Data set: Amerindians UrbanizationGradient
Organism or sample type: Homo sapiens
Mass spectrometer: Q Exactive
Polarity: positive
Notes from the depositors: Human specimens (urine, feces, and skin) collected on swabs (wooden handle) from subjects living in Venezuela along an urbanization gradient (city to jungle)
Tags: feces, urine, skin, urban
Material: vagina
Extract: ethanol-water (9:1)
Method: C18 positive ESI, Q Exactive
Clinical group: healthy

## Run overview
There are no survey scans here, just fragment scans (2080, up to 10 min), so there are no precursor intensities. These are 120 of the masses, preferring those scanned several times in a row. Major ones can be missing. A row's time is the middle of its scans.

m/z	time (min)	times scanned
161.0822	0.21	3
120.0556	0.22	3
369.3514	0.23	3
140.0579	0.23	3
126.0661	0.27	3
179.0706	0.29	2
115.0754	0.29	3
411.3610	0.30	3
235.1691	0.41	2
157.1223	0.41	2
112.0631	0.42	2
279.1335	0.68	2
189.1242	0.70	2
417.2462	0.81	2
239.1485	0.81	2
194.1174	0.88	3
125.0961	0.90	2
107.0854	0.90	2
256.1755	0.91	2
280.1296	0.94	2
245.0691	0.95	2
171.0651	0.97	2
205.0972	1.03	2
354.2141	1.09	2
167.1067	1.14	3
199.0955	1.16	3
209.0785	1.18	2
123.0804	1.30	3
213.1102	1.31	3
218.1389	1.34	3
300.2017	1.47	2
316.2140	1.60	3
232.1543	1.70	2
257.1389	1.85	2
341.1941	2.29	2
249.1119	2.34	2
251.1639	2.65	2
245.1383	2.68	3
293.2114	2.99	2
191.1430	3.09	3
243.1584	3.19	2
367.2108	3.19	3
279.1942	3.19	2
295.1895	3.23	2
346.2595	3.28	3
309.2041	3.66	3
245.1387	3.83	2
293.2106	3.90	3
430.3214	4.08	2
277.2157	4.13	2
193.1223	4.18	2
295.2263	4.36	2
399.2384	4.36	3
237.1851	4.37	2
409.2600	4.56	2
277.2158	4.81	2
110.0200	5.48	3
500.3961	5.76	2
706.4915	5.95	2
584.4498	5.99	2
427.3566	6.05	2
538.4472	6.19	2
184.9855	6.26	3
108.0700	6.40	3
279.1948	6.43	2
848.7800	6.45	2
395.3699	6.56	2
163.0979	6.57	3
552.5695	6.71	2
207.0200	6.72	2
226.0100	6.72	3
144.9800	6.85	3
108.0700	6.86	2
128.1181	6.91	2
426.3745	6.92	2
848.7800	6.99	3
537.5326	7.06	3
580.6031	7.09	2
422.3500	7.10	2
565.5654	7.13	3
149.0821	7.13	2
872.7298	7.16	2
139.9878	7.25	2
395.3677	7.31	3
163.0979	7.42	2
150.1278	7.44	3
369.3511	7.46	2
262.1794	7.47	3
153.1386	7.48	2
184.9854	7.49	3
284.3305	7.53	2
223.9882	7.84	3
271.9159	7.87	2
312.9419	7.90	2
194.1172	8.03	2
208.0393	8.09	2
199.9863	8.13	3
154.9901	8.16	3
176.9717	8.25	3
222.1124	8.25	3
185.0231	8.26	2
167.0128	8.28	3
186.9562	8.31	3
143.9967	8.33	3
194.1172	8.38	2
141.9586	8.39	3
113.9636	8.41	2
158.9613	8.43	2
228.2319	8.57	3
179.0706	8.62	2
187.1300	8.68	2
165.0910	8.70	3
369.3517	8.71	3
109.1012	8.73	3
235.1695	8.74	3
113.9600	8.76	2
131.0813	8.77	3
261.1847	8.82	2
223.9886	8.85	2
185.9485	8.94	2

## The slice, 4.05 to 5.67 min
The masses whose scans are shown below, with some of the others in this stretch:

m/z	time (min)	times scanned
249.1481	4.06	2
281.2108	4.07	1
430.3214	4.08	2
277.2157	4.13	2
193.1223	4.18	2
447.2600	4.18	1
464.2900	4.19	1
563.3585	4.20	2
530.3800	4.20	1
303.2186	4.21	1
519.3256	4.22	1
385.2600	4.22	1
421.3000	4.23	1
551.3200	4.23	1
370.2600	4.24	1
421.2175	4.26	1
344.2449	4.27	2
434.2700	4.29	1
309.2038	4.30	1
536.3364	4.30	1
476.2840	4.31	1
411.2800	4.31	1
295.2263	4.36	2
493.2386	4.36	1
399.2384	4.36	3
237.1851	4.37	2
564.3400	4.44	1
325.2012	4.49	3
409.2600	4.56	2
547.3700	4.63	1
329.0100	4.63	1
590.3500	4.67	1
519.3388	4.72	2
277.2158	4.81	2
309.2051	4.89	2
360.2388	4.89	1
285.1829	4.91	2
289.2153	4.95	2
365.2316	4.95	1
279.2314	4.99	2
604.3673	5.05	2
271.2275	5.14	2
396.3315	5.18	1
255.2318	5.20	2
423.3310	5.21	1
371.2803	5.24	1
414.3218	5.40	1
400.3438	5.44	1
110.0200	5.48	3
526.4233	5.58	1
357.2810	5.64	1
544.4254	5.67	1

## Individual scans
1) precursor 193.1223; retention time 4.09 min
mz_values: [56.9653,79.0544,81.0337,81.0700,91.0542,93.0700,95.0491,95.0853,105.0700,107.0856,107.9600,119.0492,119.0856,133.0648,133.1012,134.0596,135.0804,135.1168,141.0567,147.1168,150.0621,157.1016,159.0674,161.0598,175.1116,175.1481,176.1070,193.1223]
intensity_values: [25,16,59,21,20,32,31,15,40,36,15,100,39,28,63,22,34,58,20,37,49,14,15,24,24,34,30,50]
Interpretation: Composition C12H17O2+; not identified further. (p = 1.00).
Peaks:
  m/z 79.0544 C6H7+
  m/z 81.0337 C5H5O+
  m/z 81.0700 C6H9+
  m/z 91.0542 C7H7+
  m/z 93.0700 C7H9+
  m/z 95.0491 C6H7O+ loss of C6H10O
  m/z 95.0853 C7H11+ loss of C5H6O2
  m/z 105.0700 C8H9+ loss of C4H8O2
  m/z 107.0856 C8H11+ loss of C4H6O2
  m/z 119.0492 C8H7O+ loss of C4H10O
  m/z 119.0856 C9H11+ loss of C3H6O2
  m/z 133.0648 C9H9O+ loss of C3H8O
  m/z 135.0804 C9H11O+ loss of C3H6O
  m/z 135.1168 C10H15+ loss of C2H2O2
  m/z 147.1168 C11H15+ loss of CH2O2
  m/z 157.1016 C12H13+ loss of 2 H2O
  m/z 175.1116 C12H15O+ loss of H2O
  m/z 193.1223 C12H17O2+ (precursor)

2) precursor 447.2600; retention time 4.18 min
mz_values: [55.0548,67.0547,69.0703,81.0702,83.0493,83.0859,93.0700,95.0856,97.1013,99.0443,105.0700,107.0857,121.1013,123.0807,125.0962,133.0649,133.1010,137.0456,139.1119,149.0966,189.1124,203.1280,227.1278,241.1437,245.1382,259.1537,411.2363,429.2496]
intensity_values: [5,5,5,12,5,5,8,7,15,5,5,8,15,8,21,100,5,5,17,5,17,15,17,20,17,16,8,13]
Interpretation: Ion formula probably C22H39O9+.
Peaks:
  m/z 55.0548 C4H7+
  m/z 67.0547 C5H7+
  m/z 69.0703 C5H9+
  m/z 81.0702 C6H9+
  m/z 83.0493 C5H7O+
  m/z 83.0859 C6H11+
  m/z 93.0700 C7H9+
  m/z 95.0856 C7H11+
  m/z 97.1013 C7H13+
  m/z 99.0443 C5H7O2+
  m/z 105.0700 C8H9+
  m/z 107.0857 C8H11+
  m/z 133.0649 C9H9O+
  m/z 139.1119 C9H15O+
  m/z 149.0966 C10H13O+
  m/z 189.1124 C9H17O4+
  m/z 203.1280 C10H19O4+
  m/z 227.1278 C12H19O4+
  m/z 241.1437 C13H21O4+
  m/z 245.1382 C12H21O5+
  m/z 259.1537 C13H23O5+
  m/z 411.2363 C22H35O7+ loss of 2 H2O
  m/z 429.2496 C22H37O8+ loss of H2O

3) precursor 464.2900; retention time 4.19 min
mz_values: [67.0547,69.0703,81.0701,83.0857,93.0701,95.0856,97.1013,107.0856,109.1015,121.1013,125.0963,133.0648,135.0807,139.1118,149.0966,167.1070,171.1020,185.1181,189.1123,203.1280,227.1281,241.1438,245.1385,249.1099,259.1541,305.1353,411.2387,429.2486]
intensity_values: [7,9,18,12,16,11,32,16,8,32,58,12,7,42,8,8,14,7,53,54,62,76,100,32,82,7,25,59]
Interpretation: By mass alone: 171.1020 C9H15O3+, 149.0966 C10H13O+, 139.1118 C9H15O+, 135.0807 C9H11O+, 109.1015 C8H13+, 107.0856 C8H11+, 97.1013 C7H13+, 95.0856 C7H11+, 93.0701 C7H9+, 83.0857 C6H11+, 81.0701 C6H9+, 69.0703 C5H9+, 67.0547 C5H7+.

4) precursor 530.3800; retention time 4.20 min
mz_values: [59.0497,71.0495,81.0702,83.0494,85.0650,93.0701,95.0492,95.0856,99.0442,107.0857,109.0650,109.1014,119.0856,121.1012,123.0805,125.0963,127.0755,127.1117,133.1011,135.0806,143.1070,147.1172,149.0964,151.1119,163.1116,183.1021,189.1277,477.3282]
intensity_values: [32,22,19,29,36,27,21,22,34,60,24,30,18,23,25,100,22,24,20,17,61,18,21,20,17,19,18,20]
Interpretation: By mass alone: 151.1119 C10H15O+, 149.0964 C10H13O+, 147.1172 C11H15+, 143.1070 C8H15O2+, 135.0806 C9H11O+, 127.0755 C7H11O2+, 119.0856 C9H11+, 109.1014 C8H13+, 109.0650 C7H9O+, 107.0857 C8H11+, 99.0442 C5H7O2+, 95.0856 C7H11+, 95.0492 C6H7O+, 93.0701 C7H9+, 85.0650 C5H9O+, 83.0494 C5H7O+, 81.0702 C6H9+, 71.0495 C4H7O+, 59.0497 C3H7O+. Tentative formulas, best first: C27H52N3O7+ 0.49.

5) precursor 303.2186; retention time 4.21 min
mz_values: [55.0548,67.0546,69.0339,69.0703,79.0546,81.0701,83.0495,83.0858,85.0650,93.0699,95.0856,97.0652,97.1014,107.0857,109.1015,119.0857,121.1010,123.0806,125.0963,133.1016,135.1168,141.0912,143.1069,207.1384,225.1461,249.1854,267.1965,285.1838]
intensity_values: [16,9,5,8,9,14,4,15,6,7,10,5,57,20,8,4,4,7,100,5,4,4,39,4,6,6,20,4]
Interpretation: By mass alone: 143.1069 C8H15O2+, 109.1015 C8H13+, 97.1014 C7H13+, 97.0652 C6H9O+, 95.0856 C7H11+, 93.0699 C7H9+, 85.0650 C5H9O+, 83.0858 C6H11+, 81.0701 C6H9+, 79.0546 C6H7+, 69.0703 C5H9+, 67.0546 C5H7+, 55.0548 C4H7+.

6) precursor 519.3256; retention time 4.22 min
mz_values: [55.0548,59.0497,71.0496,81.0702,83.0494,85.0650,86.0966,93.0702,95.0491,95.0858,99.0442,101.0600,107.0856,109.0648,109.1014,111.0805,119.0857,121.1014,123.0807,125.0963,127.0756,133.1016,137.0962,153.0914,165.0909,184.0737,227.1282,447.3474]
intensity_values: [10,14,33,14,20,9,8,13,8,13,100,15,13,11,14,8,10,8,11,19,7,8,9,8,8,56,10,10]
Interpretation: Tentative formulas, best first: C29H47N2O4S+ 0.86. Assuming C29H47N2O4S+: peaks explained: 447.3474 C28H47O4+, 227.1282 C12H19O4+, 165.0909 C10H13O2+, 153.0914 C9H13O2+, 137.0962 C9H13O+, 127.0756 C7H11O2+, 119.0857 C9H11+, 111.0805 C7H11O+, 109.1014 C8H13+, 109.0648 C7H9O+, 107.0856 C8H11+, 101.0600 C5H9O2+, 99.0442 C5H7O2+, 95.0858 C7H11+, 95.0491 C6H7O+, 93.0702 C7H9+, 86.0966 C5H12N+, 85.0650 C5H9O+, 83.0494 C5H7O+, 81.0702 C6H9+, 71.0496 C4H7O+, 59.0497 C3H7O+, 55.0548 C4H7+.

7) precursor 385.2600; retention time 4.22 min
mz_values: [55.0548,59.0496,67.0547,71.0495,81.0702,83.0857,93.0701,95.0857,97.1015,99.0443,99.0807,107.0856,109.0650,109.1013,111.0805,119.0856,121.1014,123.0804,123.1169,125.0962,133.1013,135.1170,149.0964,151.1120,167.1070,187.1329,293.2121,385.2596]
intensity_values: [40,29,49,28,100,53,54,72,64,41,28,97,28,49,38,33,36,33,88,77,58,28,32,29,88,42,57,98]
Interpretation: Ion formula probably C21H37O6+. (p = 0.81).
Peaks:
  m/z 55.0548 C4H7+
  m/z 59.0496 C3H7O+
  m/z 67.0547 C5H7+
  m/z 71.0495 C4H7O+
  m/z 81.0702 C6H9+
  m/z 83.0857 C6H11+
  m/z 93.0701 C7H9+
  m/z 95.0857 C7H11+
  m/z 97.1015 C7H13+
  m/z 99.0443 C5H7O2+
  m/z 99.0807 C6H11O+
  m/z 107.0856 C8H11+
  m/z 109.0650 C7H9O+
  m/z 109.1013 C8H13+
  m/z 111.0805 C7H11O+
  m/z 119.0856 C9H11+
  m/z 123.1169 C9H15+
  m/z 135.1170 C10H15+
  m/z 149.0964 C10H13O+
  m/z 151.1120 C10H15O+
  m/z 167.1070 C10H15O2+
  m/z 187.1329 C10H19O3+
  m/z 293.2121 C18H29O3+ loss of C3H8O3
  m/z 385.2596 C21H37O6+ (precursor)

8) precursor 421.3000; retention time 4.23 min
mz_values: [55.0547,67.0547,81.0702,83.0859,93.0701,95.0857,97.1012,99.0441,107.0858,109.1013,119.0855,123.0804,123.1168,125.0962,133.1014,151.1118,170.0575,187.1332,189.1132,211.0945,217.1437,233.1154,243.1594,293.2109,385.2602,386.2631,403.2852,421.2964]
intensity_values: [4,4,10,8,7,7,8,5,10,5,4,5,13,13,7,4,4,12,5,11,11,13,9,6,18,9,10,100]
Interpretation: Mass differences fit H2O + NH3 to 386.2631. By mass alone: 151.1118 C10H15O+, 123.1168 C9H15+, 119.0855 C9H11+, 109.1013 C8H13+, 107.0858 C8H11+, 99.0441 C5H7O2+, 97.1012 C7H13+, 95.0857 C7H11+, 93.0701 C7H9+, 83.0859 C6H11+, 81.0702 C6H9+, 67.0547 C5H7+, 55.0547 C4H7+.

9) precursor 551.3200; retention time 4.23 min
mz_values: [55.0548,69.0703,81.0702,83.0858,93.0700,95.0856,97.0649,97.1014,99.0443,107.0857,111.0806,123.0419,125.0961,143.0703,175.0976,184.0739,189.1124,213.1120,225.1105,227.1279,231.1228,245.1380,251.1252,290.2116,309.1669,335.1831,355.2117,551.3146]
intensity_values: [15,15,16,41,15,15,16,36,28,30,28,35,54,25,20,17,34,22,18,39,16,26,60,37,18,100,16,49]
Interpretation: C30H47O9+; most likely C30H48O10 as [M+H-H2O]+. No structure assigned. A better scan would help confirm this. (p = 0.73).
Peaks:
  m/z 55.0548 C4H7+
  m/z 69.0703 C5H9+
  m/z 81.0702 C6H9+
  m/z 83.0858 C6H11+
  m/z 93.0700 C7H9+
  m/z 95.0856 C7H11+
  m/z 97.0649 C6H9O+
  m/z 97.1014 C7H13+
  m/z 99.0443 C5H7O2+
  m/z 107.0857 C8H11+
  m/z 111.0806 C7H11O+
  m/z 143.0703 C7H11O3+
  m/z 189.1124 C9H17O4+
  m/z 213.1120 C11H17O4+
  m/z 227.1279 C12H19O4+
  m/z 231.1228 C11H19O5+
  m/z 245.1380 C12H21O5+
  m/z 355.2117 C19H31O6+

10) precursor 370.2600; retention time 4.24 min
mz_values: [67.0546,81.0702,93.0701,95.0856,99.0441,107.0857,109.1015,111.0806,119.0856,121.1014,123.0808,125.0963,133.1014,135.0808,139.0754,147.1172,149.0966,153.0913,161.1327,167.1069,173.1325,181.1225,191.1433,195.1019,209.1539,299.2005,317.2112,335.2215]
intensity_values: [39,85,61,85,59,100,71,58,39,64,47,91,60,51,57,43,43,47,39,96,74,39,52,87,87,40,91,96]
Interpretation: Ion formula probably C20H36NO5+. (p = 0.70).
Peaks:
  m/z 67.0546 C5H7+
  m/z 81.0702 C6H9+
  m/z 93.0701 C7H9+
  m/z 95.0856 C7H11+
  m/z 99.0441 C5H7O2+
  m/z 107.0857 C8H11+
  m/z 109.1015 C8H13+
  m/z 111.0806 C7H11O+
  m/z 119.0856 C9H11+
  m/z 135.0808 C9H11O+
  m/z 139.0754 C8H11O2+
  m/z 147.1172 C11H15+
  m/z 149.0966 C10H13O+
  m/z 153.0913 C9H13O2+
  m/z 161.1327 C12H17+
  m/z 167.1069 C10H15O2+
  m/z 173.1325 C13H17+
  m/z 181.1225 C11H17O2+
  m/z 191.1433 C13H19O+
  m/z 195.1019 C11H15O3+
  m/z 209.1539 C13H21O2+
  m/z 299.2005 C20H27O2+
  m/z 317.2112 C20H29O3+ loss of 2 H2O + NH3
  m/z 335.2215 C20H31O4+ loss of H2O + NH3

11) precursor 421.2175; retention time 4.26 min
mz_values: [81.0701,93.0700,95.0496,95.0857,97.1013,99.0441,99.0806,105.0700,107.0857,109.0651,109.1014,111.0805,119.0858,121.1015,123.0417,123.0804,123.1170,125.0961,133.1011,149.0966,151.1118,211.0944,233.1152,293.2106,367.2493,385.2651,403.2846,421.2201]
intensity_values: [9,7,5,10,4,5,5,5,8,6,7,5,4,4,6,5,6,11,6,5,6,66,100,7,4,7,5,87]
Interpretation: Ion formula probably C21H34NaO7+. This ion alone may not settle the call. (p = 0.52).
Peaks:
  m/z 81.0701 C6H9+
  m/z 93.0700 C7H9+
  m/z 95.0496 C6H7O+
  m/z 95.0857 C7H11+
  m/z 97.1013 C7H13+
  m/z 99.0441 C5H7O2+
  m/z 99.0806 C6H11O+
  m/z 105.0700 C8H9+
  m/z 107.0857 C8H11+
  m/z 109.0651 C7H9O+
  m/z 109.1014 C8H13+
  m/z 111.0805 C7H11O+
  m/z 119.0858 C9H11+
  m/z 123.0417 C5H8NaO2+
  m/z 123.1170 C9H15+
  m/z 149.0966 C10H13O+
  m/z 151.1118 C10H15O+
  m/z 211.0944 C9H16NaO4+
  m/z 233.1152 C12H18NaO3+
  m/z 293.2106 C18H29O3+
  m/z 421.2201 C21H34NaO7+ (precursor)

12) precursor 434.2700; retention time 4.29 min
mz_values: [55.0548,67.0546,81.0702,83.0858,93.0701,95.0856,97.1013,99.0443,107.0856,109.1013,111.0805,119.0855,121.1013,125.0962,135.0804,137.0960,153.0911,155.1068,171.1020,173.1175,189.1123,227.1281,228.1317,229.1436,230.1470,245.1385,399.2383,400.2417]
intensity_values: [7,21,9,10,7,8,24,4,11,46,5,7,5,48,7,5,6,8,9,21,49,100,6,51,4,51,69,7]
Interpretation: By mass alone: 173.1175 C9H17O3+, 171.1020 C9H15O3+, 155.1068 C9H15O2+, 119.0855 C9H11+, 111.0805 C7H11O+, 109.1013 C8H13+, 107.0856 C8H11+, 97.1013 C7H13+, 95.0856 C7H11+, 93.0701 C7H9+, 83.0858 C6H11+, 81.0702 C6H9+, 67.0546 C5H7+, 55.0548 C4H7+.

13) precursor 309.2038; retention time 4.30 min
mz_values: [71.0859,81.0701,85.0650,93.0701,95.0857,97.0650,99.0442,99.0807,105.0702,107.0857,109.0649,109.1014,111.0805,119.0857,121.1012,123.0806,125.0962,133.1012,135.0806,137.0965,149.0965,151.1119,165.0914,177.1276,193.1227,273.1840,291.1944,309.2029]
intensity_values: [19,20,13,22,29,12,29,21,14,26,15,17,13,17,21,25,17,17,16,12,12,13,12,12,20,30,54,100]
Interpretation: Mass differences fit H2O to 291.1944, 2 H2O to 273.1840. By mass alone: 111.0805 C7H11O+, 109.1014 C8H13+, 109.0649 C7H9O+, 107.0857 C8H11+, 105.0702 C8H9+, 99.0807 C6H11O+, 99.0442 C5H7O2+, 97.0650 C6H9O+, 95.0857 C7H11+, 93.0701 C7H9+, 85.0650 C5H9O+, 81.0701 C6H9+, 71.0859 C5H11+. Tentative formulas, best first: C16H30NaO4+ 0.28.

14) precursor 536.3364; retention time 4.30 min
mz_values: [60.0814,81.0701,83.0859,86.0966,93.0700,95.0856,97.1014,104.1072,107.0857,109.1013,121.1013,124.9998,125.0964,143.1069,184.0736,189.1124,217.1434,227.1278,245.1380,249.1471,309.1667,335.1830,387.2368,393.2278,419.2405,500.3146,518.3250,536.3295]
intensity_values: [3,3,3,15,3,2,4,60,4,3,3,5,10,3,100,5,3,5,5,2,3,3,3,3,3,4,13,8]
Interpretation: Tentatively the lipid LPC 18:2;O (C26H50NO8P, [M+H]+). (p = 0.80).
Peaks:
  m/z 86.0966 C5H12N+
  m/z 97.1014 C7H13+
  m/z 104.1072 C5H14NO+
  m/z 107.0857 C8H11+
  m/z 124.9998 C2H6O4P+
  m/z 184.0736 C5H15NO4P+
  m/z 189.1124 C9H17O4+
  m/z 227.1278 C12H19O4+
  m/z 245.1380 C12H21O5+
  m/z 518.3250 C26H49NO7P+ loss of H2O
  m/z 536.3295 C26H51NO8P+ (precursor)

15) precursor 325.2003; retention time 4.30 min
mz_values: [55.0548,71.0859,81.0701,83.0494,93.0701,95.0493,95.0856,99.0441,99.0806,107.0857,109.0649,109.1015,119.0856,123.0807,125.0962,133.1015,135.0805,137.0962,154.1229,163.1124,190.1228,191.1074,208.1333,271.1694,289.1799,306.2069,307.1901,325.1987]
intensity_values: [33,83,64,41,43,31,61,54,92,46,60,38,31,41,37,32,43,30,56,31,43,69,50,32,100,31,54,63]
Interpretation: Mass differences fit H2O to 307.1901, 2 H2O to 289.1799, 3 H2O to 271.1694. By mass alone: 163.1124 C11H15O+, 154.1229 C9H16NO+, 137.0962 C9H13O+, 135.0805 C9H11O+, 119.0856 C9H11+, 109.1015 C8H13+, 109.0649 C7H9O+, 107.0857 C8H11+, 99.0806 C6H11O+, 99.0441 C5H7O2+, 95.0856 C7H11+, 95.0493 C6H7O+, 93.0701 C7H9+, 83.0494 C5H7O+, 81.0701 C6H9+, 71.0859 C5H11+, 55.0548 C4H7+.

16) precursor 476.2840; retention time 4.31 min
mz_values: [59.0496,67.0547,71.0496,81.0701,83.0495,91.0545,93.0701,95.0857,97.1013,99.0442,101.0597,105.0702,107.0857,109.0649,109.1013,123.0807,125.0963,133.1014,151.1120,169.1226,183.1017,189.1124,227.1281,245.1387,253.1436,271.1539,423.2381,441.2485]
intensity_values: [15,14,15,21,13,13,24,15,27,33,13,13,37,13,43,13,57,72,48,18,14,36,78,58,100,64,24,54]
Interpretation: Ion formula probably C23H42NO9+. A better scan would help confirm this. (p = 0.75).
Peaks:
  m/z 59.0496 C3H7O+
  m/z 67.0547 C5H7+
  m/z 71.0496 C4H7O+
  m/z 81.0701 C6H9+
  m/z 83.0495 C5H7O+
  m/z 91.0545 C7H7+
  m/z 93.0701 C7H9+
  m/z 95.0857 C7H11+
  m/z 97.1013 C7H13+
  m/z 99.0442 C5H7O2+
  m/z 101.0597 C5H9O2+
  m/z 105.0702 C8H9+
  m/z 107.0857 C8H11+
  m/z 109.0649 C7H9O+
  m/z 109.1013 C8H13+
  m/z 151.1120 C10H15O+
  m/z 169.1226 C10H17O2+
  m/z 183.1017 C10H15O3+
  m/z 189.1124 C9H17O4+
  m/z 227.1281 C12H19O4+
  m/z 245.1387 C12H21O5+
  m/z 253.1436 C14H21O4+
  m/z 271.1539 C14H23O5+
  m/z 423.2381 C23H35O7+ loss of 2 H2O + NH3
  m/z 441.2485 C23H37O8+ loss of H2O + NH3

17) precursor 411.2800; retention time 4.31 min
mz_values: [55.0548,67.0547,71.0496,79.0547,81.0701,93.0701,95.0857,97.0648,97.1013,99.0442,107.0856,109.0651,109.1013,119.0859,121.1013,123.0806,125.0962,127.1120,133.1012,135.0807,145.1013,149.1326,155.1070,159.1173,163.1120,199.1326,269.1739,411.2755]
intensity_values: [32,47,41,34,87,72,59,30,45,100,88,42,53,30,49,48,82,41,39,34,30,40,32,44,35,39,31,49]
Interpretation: By mass alone: 163.1120 C11H15O+, 159.1173 C12H15+, 155.1070 C9H15O2+, 149.1326 C11H17+, 145.1013 C11H13+, 135.0807 C9H11O+, 127.1120 C8H15O+, 119.0859 C9H11+, 109.1013 C8H13+, 109.0651 C7H9O+, 107.0856 C8H11+, 99.0442 C5H7O2+, 97.1013 C7H13+, 97.0648 C6H9O+, 95.0857 C7H11+, 93.0701 C7H9+, 81.0701 C6H9+, 79.0547 C6H7+, 71.0496 C4H7O+, 67.0547 C5H7+, 55.0548 C4H7+.

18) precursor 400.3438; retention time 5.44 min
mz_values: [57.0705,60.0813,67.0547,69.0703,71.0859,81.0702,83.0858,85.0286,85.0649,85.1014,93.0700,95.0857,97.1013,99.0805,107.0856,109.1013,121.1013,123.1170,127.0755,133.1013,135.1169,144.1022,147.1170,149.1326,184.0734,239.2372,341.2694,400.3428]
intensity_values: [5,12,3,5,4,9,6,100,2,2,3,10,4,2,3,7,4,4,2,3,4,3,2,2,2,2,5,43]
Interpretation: Level 3: CAR 16:0 | C23H45NO4 | [M+H]+.
Peaks:
  m/z 57.0705 C4H9+
  m/z 60.0813 C3H10N+
  m/z 69.0703 C5H9+
  m/z 71.0859 C5H11+
  m/z 81.0702 C6H9+
  m/z 83.0858 C6H11+
  m/z 85.0286 C4H5O2+
  m/z 95.0857 C7H11+
  m/z 97.1013 C7H13+
  m/z 109.1013 C8H13+
  m/z 341.2694 C20H37O4+ loss of C3H9N
  m/z 400.3428 C23H46NO4+ (precursor)

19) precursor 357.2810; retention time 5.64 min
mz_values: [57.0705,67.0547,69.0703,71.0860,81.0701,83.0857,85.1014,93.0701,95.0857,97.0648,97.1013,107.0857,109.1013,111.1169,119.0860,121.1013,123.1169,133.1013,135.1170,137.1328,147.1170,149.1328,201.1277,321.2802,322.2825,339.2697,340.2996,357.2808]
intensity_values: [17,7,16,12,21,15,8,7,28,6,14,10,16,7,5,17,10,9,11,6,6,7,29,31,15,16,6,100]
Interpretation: Composition C24H37O2+; not identified further. (p = 0.99).
Peaks:
  m/z 57.0705 C4H9+
  m/z 67.0547 C5H7+
  m/z 69.0703 C5H9+
  m/z 71.0860 C5H11+
  m/z 81.0701 C6H9+
  m/z 83.0857 C6H11+
  m/z 85.1014 C6H13+
  m/z 93.0701 C7H9+
  m/z 95.0857 C7H11+
  m/z 97.0648 C6H9O+
  m/z 97.1013 C7H13+
  m/z 107.0857 C8H11+
  m/z 109.1013 C8H13+
  m/z 111.1169 C8H15+
  m/z 119.0860 C9H11+
  m/z 123.1169 C9H15+
  m/z 135.1170 C10H15+
  m/z 137.1328 C10H17+
  m/z 147.1170 C11H15+
  m/z 149.1328 C11H17+
  m/z 201.1277 C14H17O+
  m/z 339.2697 C24H35O+ loss of H2O
  m/z 357.2808 C24H37O2+ (precursor)

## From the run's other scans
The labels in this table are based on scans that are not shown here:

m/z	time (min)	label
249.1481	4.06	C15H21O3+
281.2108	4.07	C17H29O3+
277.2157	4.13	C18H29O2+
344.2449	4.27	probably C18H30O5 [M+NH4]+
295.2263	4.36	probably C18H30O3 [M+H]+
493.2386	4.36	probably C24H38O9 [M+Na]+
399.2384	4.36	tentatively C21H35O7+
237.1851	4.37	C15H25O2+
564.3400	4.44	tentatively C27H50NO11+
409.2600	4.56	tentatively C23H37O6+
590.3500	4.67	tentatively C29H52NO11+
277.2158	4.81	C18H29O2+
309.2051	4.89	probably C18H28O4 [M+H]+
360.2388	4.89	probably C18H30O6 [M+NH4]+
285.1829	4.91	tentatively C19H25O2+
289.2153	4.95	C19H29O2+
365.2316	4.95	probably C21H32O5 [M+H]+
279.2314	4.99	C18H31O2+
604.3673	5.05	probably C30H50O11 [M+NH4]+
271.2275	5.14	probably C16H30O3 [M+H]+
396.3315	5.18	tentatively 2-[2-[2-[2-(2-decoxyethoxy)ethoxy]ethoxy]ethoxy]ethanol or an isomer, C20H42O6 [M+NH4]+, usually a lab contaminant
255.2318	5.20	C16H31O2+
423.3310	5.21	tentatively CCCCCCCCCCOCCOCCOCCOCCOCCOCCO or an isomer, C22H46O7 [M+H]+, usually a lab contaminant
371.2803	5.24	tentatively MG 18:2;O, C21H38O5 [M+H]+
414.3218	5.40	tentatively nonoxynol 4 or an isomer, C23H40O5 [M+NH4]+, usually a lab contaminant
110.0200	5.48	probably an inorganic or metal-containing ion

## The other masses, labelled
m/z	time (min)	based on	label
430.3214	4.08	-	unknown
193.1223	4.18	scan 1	C12H17O2+
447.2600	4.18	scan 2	tentatively C22H39O9+
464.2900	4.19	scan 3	unknown
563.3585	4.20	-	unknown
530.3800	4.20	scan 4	unknown
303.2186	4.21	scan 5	unknown
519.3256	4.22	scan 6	unknown
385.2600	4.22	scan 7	tentatively C21H37O6+
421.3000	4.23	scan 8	unknown
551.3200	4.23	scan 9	probably C30H48O10 [M+H-H2O]+
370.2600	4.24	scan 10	tentatively C20H36NO5+
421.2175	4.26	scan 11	tentatively C21H34NaO7+
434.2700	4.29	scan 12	unknown
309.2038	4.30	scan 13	unknown
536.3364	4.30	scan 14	tentatively LPC 18:2;O, C26H50NO8P [M+H]+
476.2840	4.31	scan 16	tentatively C23H42NO9+
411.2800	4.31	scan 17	unknown
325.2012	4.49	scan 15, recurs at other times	unknown (perhaps background, or a peak's tail)
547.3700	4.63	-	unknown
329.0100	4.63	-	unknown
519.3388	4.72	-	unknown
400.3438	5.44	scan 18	CAR 16:0, C23H45NO4 [M+H]+
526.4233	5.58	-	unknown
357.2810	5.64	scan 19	C24H37O2+
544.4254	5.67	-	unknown